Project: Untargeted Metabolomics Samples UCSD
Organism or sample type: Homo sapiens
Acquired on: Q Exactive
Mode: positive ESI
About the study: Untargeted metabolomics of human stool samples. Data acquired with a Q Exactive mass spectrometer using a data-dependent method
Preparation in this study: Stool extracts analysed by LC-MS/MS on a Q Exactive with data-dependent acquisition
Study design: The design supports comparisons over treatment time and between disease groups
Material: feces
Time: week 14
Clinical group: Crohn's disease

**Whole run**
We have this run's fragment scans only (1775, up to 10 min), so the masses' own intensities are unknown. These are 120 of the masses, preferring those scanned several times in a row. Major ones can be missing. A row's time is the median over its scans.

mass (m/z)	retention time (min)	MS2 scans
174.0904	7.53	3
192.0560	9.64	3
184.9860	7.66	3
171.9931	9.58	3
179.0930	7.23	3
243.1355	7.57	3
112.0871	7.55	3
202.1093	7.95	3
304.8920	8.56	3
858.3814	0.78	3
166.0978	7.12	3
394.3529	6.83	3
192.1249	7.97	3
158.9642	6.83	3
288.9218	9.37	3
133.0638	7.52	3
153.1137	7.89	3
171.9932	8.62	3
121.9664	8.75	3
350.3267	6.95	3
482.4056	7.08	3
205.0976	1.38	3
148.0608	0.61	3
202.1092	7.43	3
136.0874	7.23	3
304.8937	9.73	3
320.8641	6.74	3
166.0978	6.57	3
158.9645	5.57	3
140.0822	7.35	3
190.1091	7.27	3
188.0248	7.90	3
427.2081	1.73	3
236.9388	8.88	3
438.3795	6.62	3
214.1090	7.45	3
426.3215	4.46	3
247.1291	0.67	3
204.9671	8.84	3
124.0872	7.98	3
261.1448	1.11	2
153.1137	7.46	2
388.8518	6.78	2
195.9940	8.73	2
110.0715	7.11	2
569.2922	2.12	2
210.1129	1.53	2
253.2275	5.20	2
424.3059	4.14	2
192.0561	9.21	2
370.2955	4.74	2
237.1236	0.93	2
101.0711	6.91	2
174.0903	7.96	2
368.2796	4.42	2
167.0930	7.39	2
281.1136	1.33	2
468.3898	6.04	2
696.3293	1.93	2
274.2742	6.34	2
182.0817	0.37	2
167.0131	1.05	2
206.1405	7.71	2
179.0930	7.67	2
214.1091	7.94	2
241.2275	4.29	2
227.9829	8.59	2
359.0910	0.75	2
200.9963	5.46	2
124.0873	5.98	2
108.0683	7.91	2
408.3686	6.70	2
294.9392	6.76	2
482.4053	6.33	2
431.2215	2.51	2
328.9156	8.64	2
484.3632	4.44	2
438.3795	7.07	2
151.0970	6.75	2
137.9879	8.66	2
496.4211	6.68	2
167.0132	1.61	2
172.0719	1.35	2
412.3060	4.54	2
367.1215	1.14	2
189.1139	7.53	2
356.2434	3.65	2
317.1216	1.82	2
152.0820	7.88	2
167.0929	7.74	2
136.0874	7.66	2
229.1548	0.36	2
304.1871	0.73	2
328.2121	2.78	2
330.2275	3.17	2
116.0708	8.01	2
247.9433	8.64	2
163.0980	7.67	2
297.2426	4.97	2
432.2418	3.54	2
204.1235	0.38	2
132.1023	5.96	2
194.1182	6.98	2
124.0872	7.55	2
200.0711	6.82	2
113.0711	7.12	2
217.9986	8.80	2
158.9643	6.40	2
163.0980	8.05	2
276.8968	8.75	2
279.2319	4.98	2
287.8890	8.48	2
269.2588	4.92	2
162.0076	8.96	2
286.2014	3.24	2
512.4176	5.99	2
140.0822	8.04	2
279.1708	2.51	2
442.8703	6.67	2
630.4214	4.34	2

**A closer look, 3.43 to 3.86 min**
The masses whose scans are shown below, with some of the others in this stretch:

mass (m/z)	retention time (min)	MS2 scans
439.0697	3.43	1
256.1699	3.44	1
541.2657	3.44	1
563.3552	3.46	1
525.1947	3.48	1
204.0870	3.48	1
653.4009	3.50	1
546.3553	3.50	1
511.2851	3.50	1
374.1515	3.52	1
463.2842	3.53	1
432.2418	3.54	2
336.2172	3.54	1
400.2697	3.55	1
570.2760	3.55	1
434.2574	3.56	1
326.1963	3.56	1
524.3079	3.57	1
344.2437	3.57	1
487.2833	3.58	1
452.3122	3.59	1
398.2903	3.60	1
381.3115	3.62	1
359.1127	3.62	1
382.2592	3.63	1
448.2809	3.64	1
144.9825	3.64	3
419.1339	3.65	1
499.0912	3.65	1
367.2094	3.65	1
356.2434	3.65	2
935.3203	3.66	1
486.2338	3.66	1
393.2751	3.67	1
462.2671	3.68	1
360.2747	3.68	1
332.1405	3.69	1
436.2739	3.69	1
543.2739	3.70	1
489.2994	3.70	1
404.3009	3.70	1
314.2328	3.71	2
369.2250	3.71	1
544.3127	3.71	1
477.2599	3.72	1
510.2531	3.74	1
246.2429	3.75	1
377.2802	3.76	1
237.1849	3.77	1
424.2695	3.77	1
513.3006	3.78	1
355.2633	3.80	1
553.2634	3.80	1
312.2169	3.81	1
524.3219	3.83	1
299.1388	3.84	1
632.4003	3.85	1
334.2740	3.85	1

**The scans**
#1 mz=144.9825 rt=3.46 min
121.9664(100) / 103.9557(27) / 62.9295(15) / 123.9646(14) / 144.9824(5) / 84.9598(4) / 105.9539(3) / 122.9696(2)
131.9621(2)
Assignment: Reads as inorganic or metal-containing ion. Confidence 0.80.

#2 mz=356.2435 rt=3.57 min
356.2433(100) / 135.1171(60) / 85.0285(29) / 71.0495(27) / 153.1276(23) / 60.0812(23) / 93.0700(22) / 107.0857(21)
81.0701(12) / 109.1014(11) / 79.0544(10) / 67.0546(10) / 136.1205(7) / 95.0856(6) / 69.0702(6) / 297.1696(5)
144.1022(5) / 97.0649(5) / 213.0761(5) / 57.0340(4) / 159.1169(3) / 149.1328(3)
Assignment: Lipid: CAR 12:2;O (C19H33NO5, [M+H]+).
Assigned peaks:
- 57.0340 = C3H5O+
- 60.0812 = C3H10N+
- 67.0546 = C5H7+
- 69.0702 = C5H9+
- 71.0495 = C4H7O+
- 79.0544 = C6H7+
- 81.0701 = C6H9+
- 85.0285 = C4H5O2+
- 93.0700 = C7H9+
- 95.0856 = C7H11+
- 97.0649 = C6H9O+
- 107.0857 = C8H11+
- 109.1014 = C8H13+
- 135.1171 = C10H15+
- 144.1022 = C7H14NO2+
- 149.1328 = C11H17+
- 153.1276 = C10H17O+
- 159.1169 = C12H15+
- 213.0761 = C10H13O5+ (C9H21N lost)
- 297.1696 = C16H25O5+ (C3H9N lost)
- 356.2433 = C19H34NO5+ precursor

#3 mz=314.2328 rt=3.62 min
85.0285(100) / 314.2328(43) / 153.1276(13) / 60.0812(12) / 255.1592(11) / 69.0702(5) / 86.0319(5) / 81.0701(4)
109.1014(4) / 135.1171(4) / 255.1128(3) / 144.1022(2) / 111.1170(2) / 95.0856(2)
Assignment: Level 3: CAR 10:1 | C17H31NO4 | [M+H]+. The chain is known only by its carbons and double bonds.
Assigned peaks:
- 60.0812 = C3H10N+
- 69.0702 = C5H9+
- 81.0701 = C6H9+
- 85.0285 = C4H5O2+
- 109.1014 = C8H13+
- 153.1276 = C10H17O+ (C7H15NO3 lost)
- 255.1592 = C14H23O4+ (C3H9N lost)
- 314.2328 = C17H32NO4+ precursor

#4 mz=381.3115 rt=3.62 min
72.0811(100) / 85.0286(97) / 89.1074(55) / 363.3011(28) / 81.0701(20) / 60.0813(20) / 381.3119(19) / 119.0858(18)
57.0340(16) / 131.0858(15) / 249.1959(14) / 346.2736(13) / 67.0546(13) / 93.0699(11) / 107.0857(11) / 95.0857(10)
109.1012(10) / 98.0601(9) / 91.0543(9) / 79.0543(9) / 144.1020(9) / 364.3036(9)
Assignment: Tentatively the lipid FA 18:3;O2 amide of putrescine (C22H40N2O3, [M+H]+). Confidence 0.50.
Assigned peaks:
- 57.0340 = C3H5O+
- 60.0813 = C3H10N+
- 67.0546 = C5H7+
- 72.0811 = C4H10N+
- 79.0543 = C6H7+
- 81.0701 = C6H9+
- 85.0286 = C4H5O2+
- 89.1074 = C4H13N2+
- 91.0543 = C7H7+
- 93.0699 = C7H9+
- 95.0857 = C7H11+
- 98.0601 = C5H8NO+
- 107.0857 = C8H11+
- 109.1012 = C8H13+
- 119.0858 = C9H11+
- 131.0858 = C10H11+
- 144.1020 = C7H14NO2+
- 249.1959 = C15H25N2O+ (C7H16O2 lost)
- 346.2736 = C22H36NO2+ (H2O + NH3 lost)
- 363.3011 = C22H39N2O2+ (H2O lost)
- 381.3119 = C22H41N2O3+ precursor

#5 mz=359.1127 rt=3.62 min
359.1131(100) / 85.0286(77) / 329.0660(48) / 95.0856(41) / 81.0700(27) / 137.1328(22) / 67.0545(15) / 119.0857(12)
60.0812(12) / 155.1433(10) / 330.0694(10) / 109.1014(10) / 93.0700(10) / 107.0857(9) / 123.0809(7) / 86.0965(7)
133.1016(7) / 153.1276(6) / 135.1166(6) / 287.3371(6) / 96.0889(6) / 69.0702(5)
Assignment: Best ion formula, uncertain: C19H19O7+. Confidence 0.66.
Assigned peaks:
- 67.0545 = C5H7+
- 69.0702 = C5H9+
- 81.0700 = C6H9+
- 85.0286 = C4H5O2+
- 93.0700 = C7H9+
- 95.0856 = C7H11+
- 107.0857 = C8H11+
- 109.1014 = C8H13+
- 119.0857 = C9H11+
- 123.0809 = C8H11O+
- 133.1016 = C10H13+
- 329.0660 = C17H13O7+ (C2H6 lost)
- 359.1131 = C19H19O7+ precursor

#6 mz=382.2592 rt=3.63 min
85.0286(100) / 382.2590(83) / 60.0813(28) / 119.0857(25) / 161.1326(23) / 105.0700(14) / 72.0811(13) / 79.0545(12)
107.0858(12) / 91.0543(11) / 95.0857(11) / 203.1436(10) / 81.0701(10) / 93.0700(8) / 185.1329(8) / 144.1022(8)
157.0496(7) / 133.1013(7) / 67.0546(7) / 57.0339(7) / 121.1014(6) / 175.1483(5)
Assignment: CAR 14:3;O, C21H35NO5, [M+H]+; acylcarnitine by its class-specific fragments.
Assigned peaks:
- 57.0339 = C3H5O+
- 60.0813 = C3H10N+
- 67.0546 = C5H7+
- 72.0811 = C4H10N+
- 79.0545 = C6H7+
- 81.0701 = C6H9+
- 85.0286 = C4H5O2+
- 91.0543 = C7H7+
- 93.0700 = C7H9+
- 95.0857 = C7H11+
- 105.0700 = C8H9+
- 107.0858 = C8H11+
- 119.0857 = C9H11+
- 121.1014 = C9H13+
- 133.1013 = C10H13+
- 144.1022 = C7H14NO2+
- 157.0496 = C7H9O4+
- 161.1326 = C12H17+
- 175.1483 = C13H19+
- 185.1329 = C14H17+
- 203.1436 = C14H19O+ (C7H17NO4 lost)
- 382.2590 = C21H36NO5+ precursor

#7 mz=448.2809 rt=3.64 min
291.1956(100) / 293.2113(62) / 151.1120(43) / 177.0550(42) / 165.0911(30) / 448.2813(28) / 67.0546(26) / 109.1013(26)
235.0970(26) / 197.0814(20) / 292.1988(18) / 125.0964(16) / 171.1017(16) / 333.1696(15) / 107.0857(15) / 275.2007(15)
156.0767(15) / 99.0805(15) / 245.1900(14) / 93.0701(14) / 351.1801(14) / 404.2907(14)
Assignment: Best ion formula, uncertain: C24H38N3O5+. Confidence 0.77.
Assigned peaks:
- 67.0546 = C5H7+
- 93.0701 = C7H9+
- 99.0805 = C6H11O+
- 107.0857 = C8H11+
- 109.1013 = C8H13+
- 125.0964 = C8H13O+
- 151.1120 = C10H15O+
- 156.0767 = C6H10N3O2+
- 165.0911 = C10H13O2+
- 171.1017 = C9H15O3+
- 177.0550 = C10H9O3+
- 197.0814 = C10H13O4+
- 235.0970 = C13H15O4+
- 245.1900 = C17H25O+
- 275.2007 = C18H27O2+ (C6H11N3O3 lost)
- 291.1956 = C18H27O3+ (C6H11N3O2 lost)
- 293.2113 = C18H29O3+ (C6H9N3O2 lost)
- 333.1696 = C19H25O5+ (C5H13N3 lost)
- 351.1801 = C17H25N3O5+•
- 404.2907 = C23H38N3O3+ (CO2 lost)
- 448.2813 = C24H38N3O5+ precursor

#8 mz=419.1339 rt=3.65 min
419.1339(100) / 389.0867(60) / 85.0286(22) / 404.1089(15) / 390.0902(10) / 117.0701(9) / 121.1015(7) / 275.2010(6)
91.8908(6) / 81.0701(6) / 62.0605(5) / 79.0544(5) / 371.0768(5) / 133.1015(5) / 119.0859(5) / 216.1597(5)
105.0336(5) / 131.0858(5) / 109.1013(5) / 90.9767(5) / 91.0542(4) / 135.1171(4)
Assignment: Ion C21H23O9+, likely [M+H]+ of C21H22O9; structure open. Confidence 1.00.
Assigned peaks:
- 79.0544 = C6H7+
- 81.0701 = C6H9+
- 85.0286 = C4H5O2+
- 91.0542 = C7H7+
- 105.0336 = C7H5O+
- 109.1013 = C8H13+
- 117.0701 = C9H9+
- 119.0859 = C9H11+
- 121.1015 = C9H13+
- 131.0858 = C10H11+
- 133.1015 = C10H13+
- 135.1171 = C10H15+
- 371.0768 = C19H15O8+
- 389.0867 = C19H17O9+ (C2H6 lost)
- 419.1339 = C21H23O9+ precursor
Possible structures for C21H22O9 [M+H]+ (probability):
- 0.19 Natsudaidain, COc1ccc(-c2oc3c(OC)c(OC)c(OC)c(OC)c3c(=O)c2O)cc1OC
- 0.06 COc1ccc(-c2oc3c(OC)c(OC)c(OC)c(O)c3c(=O)c2OC)cc1OC
- 0.06 Gardenin A, COc1cc(-c2cc(=O)c3c(O)c(OC)c(OC)c(OC)c3o2)cc(OC)c1OC
- 0.69 something else

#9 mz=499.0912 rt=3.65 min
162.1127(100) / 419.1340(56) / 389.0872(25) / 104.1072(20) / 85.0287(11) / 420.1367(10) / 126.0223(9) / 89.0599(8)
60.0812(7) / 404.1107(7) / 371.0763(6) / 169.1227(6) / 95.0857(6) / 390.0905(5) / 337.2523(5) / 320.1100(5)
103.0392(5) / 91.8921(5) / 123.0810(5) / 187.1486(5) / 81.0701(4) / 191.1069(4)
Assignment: Mass differences fit SO3 to 419.1340. Low-mass fragments fit 169.1227 C10H17O2+, 162.1127 C7H16NO3+, 104.1072 C5H14NO+, 95.0857 C7H11+, 89.0599 C4H9O2+, 85.0287 C4H5O2+, 60.0812 C3H10N+. Often a marker: 104.1072 (choline); isomers are possible. No formula scored well. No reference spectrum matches.

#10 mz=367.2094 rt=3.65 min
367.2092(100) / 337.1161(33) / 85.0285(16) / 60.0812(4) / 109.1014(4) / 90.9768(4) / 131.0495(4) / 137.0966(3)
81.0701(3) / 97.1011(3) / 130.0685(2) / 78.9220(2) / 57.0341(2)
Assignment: Best ion formula, uncertain: C18H32NaO6+. A better scan would help confirm this.

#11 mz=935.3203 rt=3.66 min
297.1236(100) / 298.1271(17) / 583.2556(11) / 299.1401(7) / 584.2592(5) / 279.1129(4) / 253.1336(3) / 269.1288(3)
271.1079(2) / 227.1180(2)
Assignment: Ion C45H51N4O18+, likely [M+H]+ of C45H50N4O18; structure open. Confidence 0.85.
Assigned peaks:
- 279.1129 = C17H15N2O2+
- 297.1236 = C17H17N2O3+
- 299.1401 = C17H19N2O3+

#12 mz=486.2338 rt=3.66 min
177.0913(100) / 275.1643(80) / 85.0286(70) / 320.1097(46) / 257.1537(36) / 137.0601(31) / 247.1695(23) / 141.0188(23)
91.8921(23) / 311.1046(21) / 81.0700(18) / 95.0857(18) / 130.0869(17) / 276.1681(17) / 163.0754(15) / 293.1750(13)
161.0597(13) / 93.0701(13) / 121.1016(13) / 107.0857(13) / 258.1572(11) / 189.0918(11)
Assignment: Ion C23H36NO10+, likely [M+NH4]+ of C23H32O10; structure open. Confidence 0.90.
Assigned peaks:
- 81.0700 = C6H9+
- 85.0286 = C4H5O2+
- 93.0701 = C7H9+
- 95.0857 = C7H11+
- 107.0857 = C8H11+
- 121.1016 = C9H13+
- 137.0601 = C8H9O2+
- 141.0188 = C6H5O4+
- 161.0597 = C10H9O2+
- 163.0754 = C10H11O2+
- 177.0913 = C11H13O2+
- 189.0918 = C12H13O2+
- 247.1695 = C16H23O2+
- 257.1537 = C17H21O2+
- 275.1643 = C17H23O3+
- 293.1750 = C17H25O4+ (C6H11NO6 lost)
- 320.1097 = C13H20O9+•

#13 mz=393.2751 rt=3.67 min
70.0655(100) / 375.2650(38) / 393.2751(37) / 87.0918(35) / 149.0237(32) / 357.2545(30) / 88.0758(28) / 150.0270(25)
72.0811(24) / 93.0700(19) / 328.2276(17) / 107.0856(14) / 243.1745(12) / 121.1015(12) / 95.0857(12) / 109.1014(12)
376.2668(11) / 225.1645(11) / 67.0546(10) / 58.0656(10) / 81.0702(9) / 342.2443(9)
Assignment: Ion C22H37N2O4+, likely [M+H]+ of C22H36N2O4; structure open. Confidence 0.81.
Assigned peaks:
- 58.0656 = C3H8N+
- 67.0546 = C5H7+
- 70.0655 = C4H8N+
- 72.0811 = C4H10N+
- 81.0702 = C6H9+
- 87.0918 = C4H11N2+
- 88.0758 = C4H10NO+
- 93.0700 = C7H9+
- 95.0857 = C7H11+
- 107.0856 = C8H11+
- 109.1014 = C8H13+
- 121.1015 = C9H13+
- 149.0237 = C8H5O3+
- 243.1745 = C17H23O+ (C5H14N2O3 lost)
- 328.2276 = C21H30NO2+
- 357.2545 = C22H33N2O2+ (2 H2O lost)
- 375.2650 = C22H35N2O3+ (H2O lost)
- 393.2751 = C22H37N2O4+ precursor

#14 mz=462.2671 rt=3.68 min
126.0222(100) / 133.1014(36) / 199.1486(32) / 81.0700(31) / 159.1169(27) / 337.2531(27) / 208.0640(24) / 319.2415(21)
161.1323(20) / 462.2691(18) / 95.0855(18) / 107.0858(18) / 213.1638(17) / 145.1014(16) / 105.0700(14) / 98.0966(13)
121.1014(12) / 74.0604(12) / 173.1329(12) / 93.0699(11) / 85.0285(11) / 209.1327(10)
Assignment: Level 3: related to the [M+H-2H2O]+ ion of (((7a,12b)-7,12-dihydroxy-24-oxocholan-24-yl)amino)ethanesulfonic acid, CC(CCC(=O)NCCS(=O)(=O)O)C1CCC2C3C(O)CC4CCCCC4(C)C3CC(O)C12C, with -H2 (-2.0157 Da). Ion formula C26H40NO4S+. Treat the relationship as a lead only.
Assigned peaks:
- 81.0700 = C6H9+
- 93.0699 = C7H9+
- 95.0855 = C7H11+
- 105.0700 = C8H9+
- 107.0858 = C8H11+
- 121.1014 = C9H13+
- 126.0222 = C2H8NO3S+
- 133.1014 = C10H13+
- 145.1014 = C11H13+
- 159.1169 = C12H15+
- 161.1323 = C12H17+
- 173.1329 = C13H17+
- 199.1486 = C15H19+
- 208.0640 = C7H14NO4S+
- 209.1327 = C16H17+
- 213.1638 = C16H21+
- 337.2531 = C24H33O+ (C2H7NO3S lost)
- 462.2691 = C26H40NO4S+ precursor

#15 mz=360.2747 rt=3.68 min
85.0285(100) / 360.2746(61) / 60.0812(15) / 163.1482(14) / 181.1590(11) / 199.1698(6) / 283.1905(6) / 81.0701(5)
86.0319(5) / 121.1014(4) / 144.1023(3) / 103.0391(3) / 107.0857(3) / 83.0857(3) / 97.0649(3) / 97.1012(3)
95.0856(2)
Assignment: CAR 12:0;O, C19H37NO5, [M+H]+; acylcarnitine by its class-specific fragments.
Assigned peaks:
- 60.0812 = C3H10N+
- 81.0701 = C6H9+
- 85.0285 = C4H5O2+
- 163.1482 = C12H19+
- 181.1590 = C12H21O+ (C7H17NO4 lost)
- 199.1698 = C12H23O2+ (C7H15NO3 lost)
- 283.1905 = C16H27O4+
- 360.2746 = C19H38NO5+ precursor

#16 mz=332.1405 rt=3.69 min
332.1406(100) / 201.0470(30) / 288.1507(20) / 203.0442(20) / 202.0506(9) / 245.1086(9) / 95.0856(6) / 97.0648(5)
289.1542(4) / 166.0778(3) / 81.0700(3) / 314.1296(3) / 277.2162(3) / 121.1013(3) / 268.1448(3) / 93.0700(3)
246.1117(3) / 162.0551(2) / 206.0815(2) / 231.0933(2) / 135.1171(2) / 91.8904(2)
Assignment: Ion C17H19FN3O3+, likely [M+H]+ of C17H18FN3O3; structure open. Confidence 0.95. Likely class: Quinolines and derivatives.
Assigned peaks:
- 81.0700 = C6H9+
- 93.0700 = C7H9+
- 95.0856 = C7H11+
- 97.0648 = C6H9O+
- 121.1013 = C9H13+
- 135.1171 = C10H15+ (C7H4FN3O3 lost)
- 162.0551 = C9H8NO2+ (C8H11FN2O lost)
- 166.0778 = C8H9FN3+ (C9H10O3 lost)
- 201.0470 = C11H6FN2O+ (C6H13NO2 lost)
- 206.0815 = C11H12NO3+ (C6H7FN2 lost)
- 231.0933 = C13H12FN2O+ (C4H7NO2 lost)
- 268.1448 = C16H18N3O+ (CHFO2 lost)
- 288.1507 = C16H19FN3O+ (CO2 lost)
- 314.1296 = C17H17FN3O2+ (H2O lost)
- 332.1406 = C17H19FN3O3+ precursor

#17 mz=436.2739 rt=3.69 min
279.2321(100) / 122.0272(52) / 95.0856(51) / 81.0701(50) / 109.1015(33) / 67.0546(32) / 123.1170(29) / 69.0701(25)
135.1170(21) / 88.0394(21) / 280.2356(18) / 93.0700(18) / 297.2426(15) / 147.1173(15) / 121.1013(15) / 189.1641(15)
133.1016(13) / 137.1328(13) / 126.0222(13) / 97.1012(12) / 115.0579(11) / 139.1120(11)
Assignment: Ion C21H42NO6S+, likely [M+H]+ of C21H41NO6S; structure open. Confidence 0.91. Likely class: Fatty Acyls.
Assigned peaks:
- 67.0546 = C5H7+
- 69.0701 = C5H9+
- 81.0701 = C6H9+
- 88.0394 = C3H6NO2+
- 93.0700 = C7H9+
- 95.0856 = C7H11+
- 97.1012 = C7H13+
- 109.1015 = C8H13+
- 115.0579 = C6H11S+
- 121.1013 = C9H13+
- 122.0272 = C3H8NO2S+
- 123.1170 = C9H15+
- 126.0222 = C2H8NO3S+
- 133.1016 = C10H13+
- 135.1170 = C10H15+
- 137.1328 = C10H17+
- 139.1120 = C9H15O+
- 147.1173 = C11H15+
- 189.1641 = C14H21+
- 279.2321 = C18H31O2+
- 297.2426 = C18H33O3+ (C3H9NO3S lost)

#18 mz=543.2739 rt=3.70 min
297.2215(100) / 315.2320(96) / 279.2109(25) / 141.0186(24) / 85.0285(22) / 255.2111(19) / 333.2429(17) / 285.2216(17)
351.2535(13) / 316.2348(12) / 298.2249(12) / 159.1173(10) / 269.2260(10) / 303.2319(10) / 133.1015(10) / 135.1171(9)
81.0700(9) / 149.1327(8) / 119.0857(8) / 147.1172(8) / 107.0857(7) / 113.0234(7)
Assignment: Formula candidates: C26H43N2O8S+ 0.52; C34H39O6+ 0.46. Under C26H43N2O8S+: fragment formulas: 351.2535 C21H35O4+, 333.2429 C21H33O3+, 315.2320 C21H31O2+, 303.2319 C20H31O2+, 297.2215 C21H29O+, 285.2216 C20H29O+, 269.2260 C20H29+, 255.2111 C19H27+, 159.1173 C12H15+, 149.1327 C11H17+, 147.1172 C11H15+, 141.0186 C6H5O4+, 135.1171 C10H15+, 133.1015 C10H13+, 119.0857 C9H11+, 113.0234 C5H5O3+, 107.0857 C8H11+, 85.0285 C4H5O2+, 81.0700 C6H9+. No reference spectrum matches.

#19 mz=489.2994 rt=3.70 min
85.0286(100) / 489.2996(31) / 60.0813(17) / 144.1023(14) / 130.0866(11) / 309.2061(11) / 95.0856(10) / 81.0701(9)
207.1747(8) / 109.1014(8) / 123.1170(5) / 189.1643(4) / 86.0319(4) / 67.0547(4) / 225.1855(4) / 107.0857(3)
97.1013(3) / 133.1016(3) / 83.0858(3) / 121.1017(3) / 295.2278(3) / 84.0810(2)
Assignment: Low-mass fragments fit 144.1023 C7H14NO2+, 130.0866 C6H12NO2+, 123.1170 C9H15+, 109.1014 C8H13+, 95.0856 C7H11+, 85.0286 C4H5O2+, 81.0701 C6H9+, 60.0813 C3H10N+. Often a marker: 85.0286 (the acylcarnitine marker); isomers are possible. Formula candidates: C24H45N2O6S+ 0.34. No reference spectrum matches.

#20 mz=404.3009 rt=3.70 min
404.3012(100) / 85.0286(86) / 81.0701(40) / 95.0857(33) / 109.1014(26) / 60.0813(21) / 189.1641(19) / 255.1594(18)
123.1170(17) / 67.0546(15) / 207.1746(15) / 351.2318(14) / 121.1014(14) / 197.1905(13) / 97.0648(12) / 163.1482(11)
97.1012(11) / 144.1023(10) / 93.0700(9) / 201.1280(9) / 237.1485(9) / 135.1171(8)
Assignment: CAR 14:0;O2, C21H41NO6, [M+H]+; acylcarnitine by its class-specific fragments.
Assigned peaks:
- 60.0813 = C3H10N+
- 67.0546 = C5H7+
- 81.0701 = C6H9+
- 85.0286 = C4H5O2+
- 93.0700 = C7H9+
- 95.0857 = C7H11+
- 97.0648 = C6H9O+
- 97.1012 = C7H13+
- 109.1014 = C8H13+
- 121.1014 = C9H13+
- 123.1170 = C9H15+
- 135.1171 = C10H15+
- 144.1023 = C7H14NO2+
- 163.1482 = C12H19+
- 189.1641 = C14H21+
- 197.1905 = C13H25O+
- 201.1280 = C14H17O+
- 207.1746 = C14H23O+
- 404.3012 = C21H42NO6+ precursor

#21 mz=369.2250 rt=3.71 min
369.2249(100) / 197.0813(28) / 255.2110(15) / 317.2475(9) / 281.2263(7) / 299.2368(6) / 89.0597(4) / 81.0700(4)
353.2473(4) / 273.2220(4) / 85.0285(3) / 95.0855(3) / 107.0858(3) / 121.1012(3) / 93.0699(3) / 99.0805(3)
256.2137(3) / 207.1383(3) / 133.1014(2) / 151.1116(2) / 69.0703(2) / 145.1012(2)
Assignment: Tentatively the lipid FA 18:1;O4 (C18H34O6, [M+Na]+). This ion alone may not settle the call. Confidence 0.80.
Assigned peaks:
- 69.0703 = C5H9+
- 81.0700 = C6H9+
- 85.0285 = C4H5O2+
- 89.0597 = C4H9O2+
- 93.0699 = C7H9+
- 95.0855 = C7H11+
- 99.0805 = C6H11O+
- 107.0858 = C8H11+
- 121.1012 = C9H13+
- 133.1014 = C10H13+
- 145.1012 = C11H13+
- 151.1116 = C10H15O+
- 197.0813 = C10H13O4+
- 369.2249 = C18H34NaO6+ precursor

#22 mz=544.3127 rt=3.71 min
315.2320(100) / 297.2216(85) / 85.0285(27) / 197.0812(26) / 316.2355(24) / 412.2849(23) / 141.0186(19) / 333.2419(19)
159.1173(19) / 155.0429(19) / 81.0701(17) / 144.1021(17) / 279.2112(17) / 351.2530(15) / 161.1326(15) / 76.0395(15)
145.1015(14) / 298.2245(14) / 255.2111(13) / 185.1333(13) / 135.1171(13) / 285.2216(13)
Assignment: Ion formula C27H46NO10+; adduct and structure open. Confidence 0.94. Likely class: Steroids and steroid derivatives.
Assigned peaks:
- 81.0701 = C6H9+
- 85.0285 = C4H5O2+
- 135.1171 = C10H15+
- 141.0186 = C6H5O4+
- 145.1015 = C11H13+
- 159.1173 = C12H15+
- 161.1326 = C12H17+
- 185.1333 = C14H17+
- 197.0812 = C10H13O4+
- 255.2111 = C19H27+
- 279.2112 = C21H27+
- 285.2216 = C20H29O+
- 297.2216 = C21H29O+
- 315.2320 = C21H31O2+
- 333.2419 = C21H33O3+
- 351.2530 = C21H35O4+ (C6H11NO6 lost)
- 412.2849 = C26H38NO3+

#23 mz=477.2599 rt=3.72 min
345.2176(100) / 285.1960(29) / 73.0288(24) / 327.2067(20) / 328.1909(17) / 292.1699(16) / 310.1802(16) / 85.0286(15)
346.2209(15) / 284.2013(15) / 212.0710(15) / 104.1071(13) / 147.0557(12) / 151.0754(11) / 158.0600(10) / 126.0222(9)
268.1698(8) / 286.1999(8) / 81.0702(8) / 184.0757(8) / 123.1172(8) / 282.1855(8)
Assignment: Ion C25H37N2O7+, likely [M+H]+ of C25H36N2O7; structure open. Confidence 0.81.
Assigned peaks:
- 73.0288 = C3H5O2+
- 81.0702 = C6H9+
- 85.0286 = C4H5O2+
- 104.1071 = C5H14NO+
- 123.1172 = C9H15+
- 147.0557 = C8H7N2O+
- 151.0754 = C9H11O2+
- 158.0600 = C10H8NO+
- 184.0757 = C12H10NO+
- 212.0710 = C13H10NO2+
- 268.1698 = C18H22NO+
- 282.1855 = C19H24NO+ (C6H13NO6 lost)
- 284.2013 = C19H26NO+ (C6H11NO6 lost)
- 285.1960 = C18H25N2O+ (C7H12O6 lost)
- 310.1802 = C20H24NO2+ (C5H13NO5 lost)
- 327.2067 = C20H27N2O2+ (C5H10O5 lost)
- 328.1909 = C20H26NO3+ (C5H11NO4 lost)
- 345.2176 = C20H29N2O3+ (C5H8O4 lost)

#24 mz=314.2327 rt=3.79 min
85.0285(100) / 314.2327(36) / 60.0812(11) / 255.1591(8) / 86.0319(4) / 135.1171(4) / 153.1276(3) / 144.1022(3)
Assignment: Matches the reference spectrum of CAR 10:1: C17H32NO4, ion [M]+. (acylcarnitine).
Assigned peaks:
- 60.0812 = C3H10N+
- 85.0285 = C4H5O2+
- 135.1171 = C10H15+ (C7H17NO4 lost)
- 153.1276 = C10H17O+ (C7H15NO3 lost)
- 255.1591 = C14H23O4+ (C3H9N lost)
- 314.2327 = C17H32NO4+ precursor

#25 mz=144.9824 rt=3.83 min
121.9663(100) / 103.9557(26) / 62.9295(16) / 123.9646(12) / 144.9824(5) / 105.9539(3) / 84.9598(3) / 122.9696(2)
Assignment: Reads as inorganic or metal-containing ion. Confidence 0.80.

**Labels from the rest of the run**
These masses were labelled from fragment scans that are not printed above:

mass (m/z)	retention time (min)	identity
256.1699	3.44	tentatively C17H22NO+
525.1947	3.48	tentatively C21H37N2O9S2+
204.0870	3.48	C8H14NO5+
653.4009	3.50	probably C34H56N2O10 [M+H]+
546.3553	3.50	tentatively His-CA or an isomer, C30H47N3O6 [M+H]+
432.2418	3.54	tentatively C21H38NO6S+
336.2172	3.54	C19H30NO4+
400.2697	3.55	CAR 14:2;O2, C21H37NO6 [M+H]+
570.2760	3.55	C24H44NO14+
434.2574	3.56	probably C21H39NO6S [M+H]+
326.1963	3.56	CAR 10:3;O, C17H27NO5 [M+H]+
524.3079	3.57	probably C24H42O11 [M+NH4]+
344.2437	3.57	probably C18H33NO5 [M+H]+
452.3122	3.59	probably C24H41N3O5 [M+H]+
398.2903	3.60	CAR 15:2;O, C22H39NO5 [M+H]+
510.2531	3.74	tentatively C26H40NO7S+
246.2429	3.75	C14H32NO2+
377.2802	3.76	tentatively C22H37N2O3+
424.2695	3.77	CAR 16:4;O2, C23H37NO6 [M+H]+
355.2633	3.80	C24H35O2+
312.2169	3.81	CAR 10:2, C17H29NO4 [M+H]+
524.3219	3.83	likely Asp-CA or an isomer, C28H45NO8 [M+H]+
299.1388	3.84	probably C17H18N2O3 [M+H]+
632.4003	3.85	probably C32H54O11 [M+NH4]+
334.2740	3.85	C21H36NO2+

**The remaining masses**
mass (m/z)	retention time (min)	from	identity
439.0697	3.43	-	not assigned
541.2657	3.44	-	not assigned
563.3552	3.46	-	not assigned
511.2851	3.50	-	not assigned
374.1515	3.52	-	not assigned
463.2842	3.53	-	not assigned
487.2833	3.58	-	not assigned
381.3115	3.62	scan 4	tentatively FA 18:3;O2 amide of putrescine, C22H40N2O3 [M+H]+
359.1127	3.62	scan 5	tentatively C19H19O7+
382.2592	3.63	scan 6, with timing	CAR 14:3;O, C21H35NO5 [M+H]+, though it may just be [M+H-H2O]+ of the molecule that gives 400.2697 (CAR 14:2;O2)
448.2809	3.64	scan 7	tentatively C24H38N3O5+
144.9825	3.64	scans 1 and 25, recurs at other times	probably an inorganic or metal-containing ion (perhaps background, or a peak's tail)
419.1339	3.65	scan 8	probably C21H22O9 [M+H]+
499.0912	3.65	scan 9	not assigned
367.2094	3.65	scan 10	tentatively C18H32NaO6+
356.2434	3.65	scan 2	CAR 12:2;O, C19H33NO5 [M+H]+
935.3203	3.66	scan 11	probably C45H50N4O18 [M+H]+
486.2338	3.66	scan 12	probably C23H32O10 [M+NH4]+
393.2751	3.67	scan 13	probably C22H36N2O4 [M+H]+
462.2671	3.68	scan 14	C26H40NO4S+
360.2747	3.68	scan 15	CAR 12:0;O, C19H37NO5 [M+H]+
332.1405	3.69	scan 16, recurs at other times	probably C17H18FN3O3 [M+H]+ (perhaps background, or a peak's tail)
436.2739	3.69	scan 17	probably C21H41NO6S [M+H]+
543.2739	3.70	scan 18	not assigned
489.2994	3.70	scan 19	not assigned
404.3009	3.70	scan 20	CAR 14:0;O2, C21H41NO6 [M+H]+
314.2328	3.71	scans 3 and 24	CAR 10:1, C17H31NO4 [M+H]+
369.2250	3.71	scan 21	tentatively FA 18:1;O4, C18H34O6 [M+Na]+
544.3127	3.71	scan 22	C27H46NO10+
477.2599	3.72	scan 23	probably C25H36N2O7 [M+H]+
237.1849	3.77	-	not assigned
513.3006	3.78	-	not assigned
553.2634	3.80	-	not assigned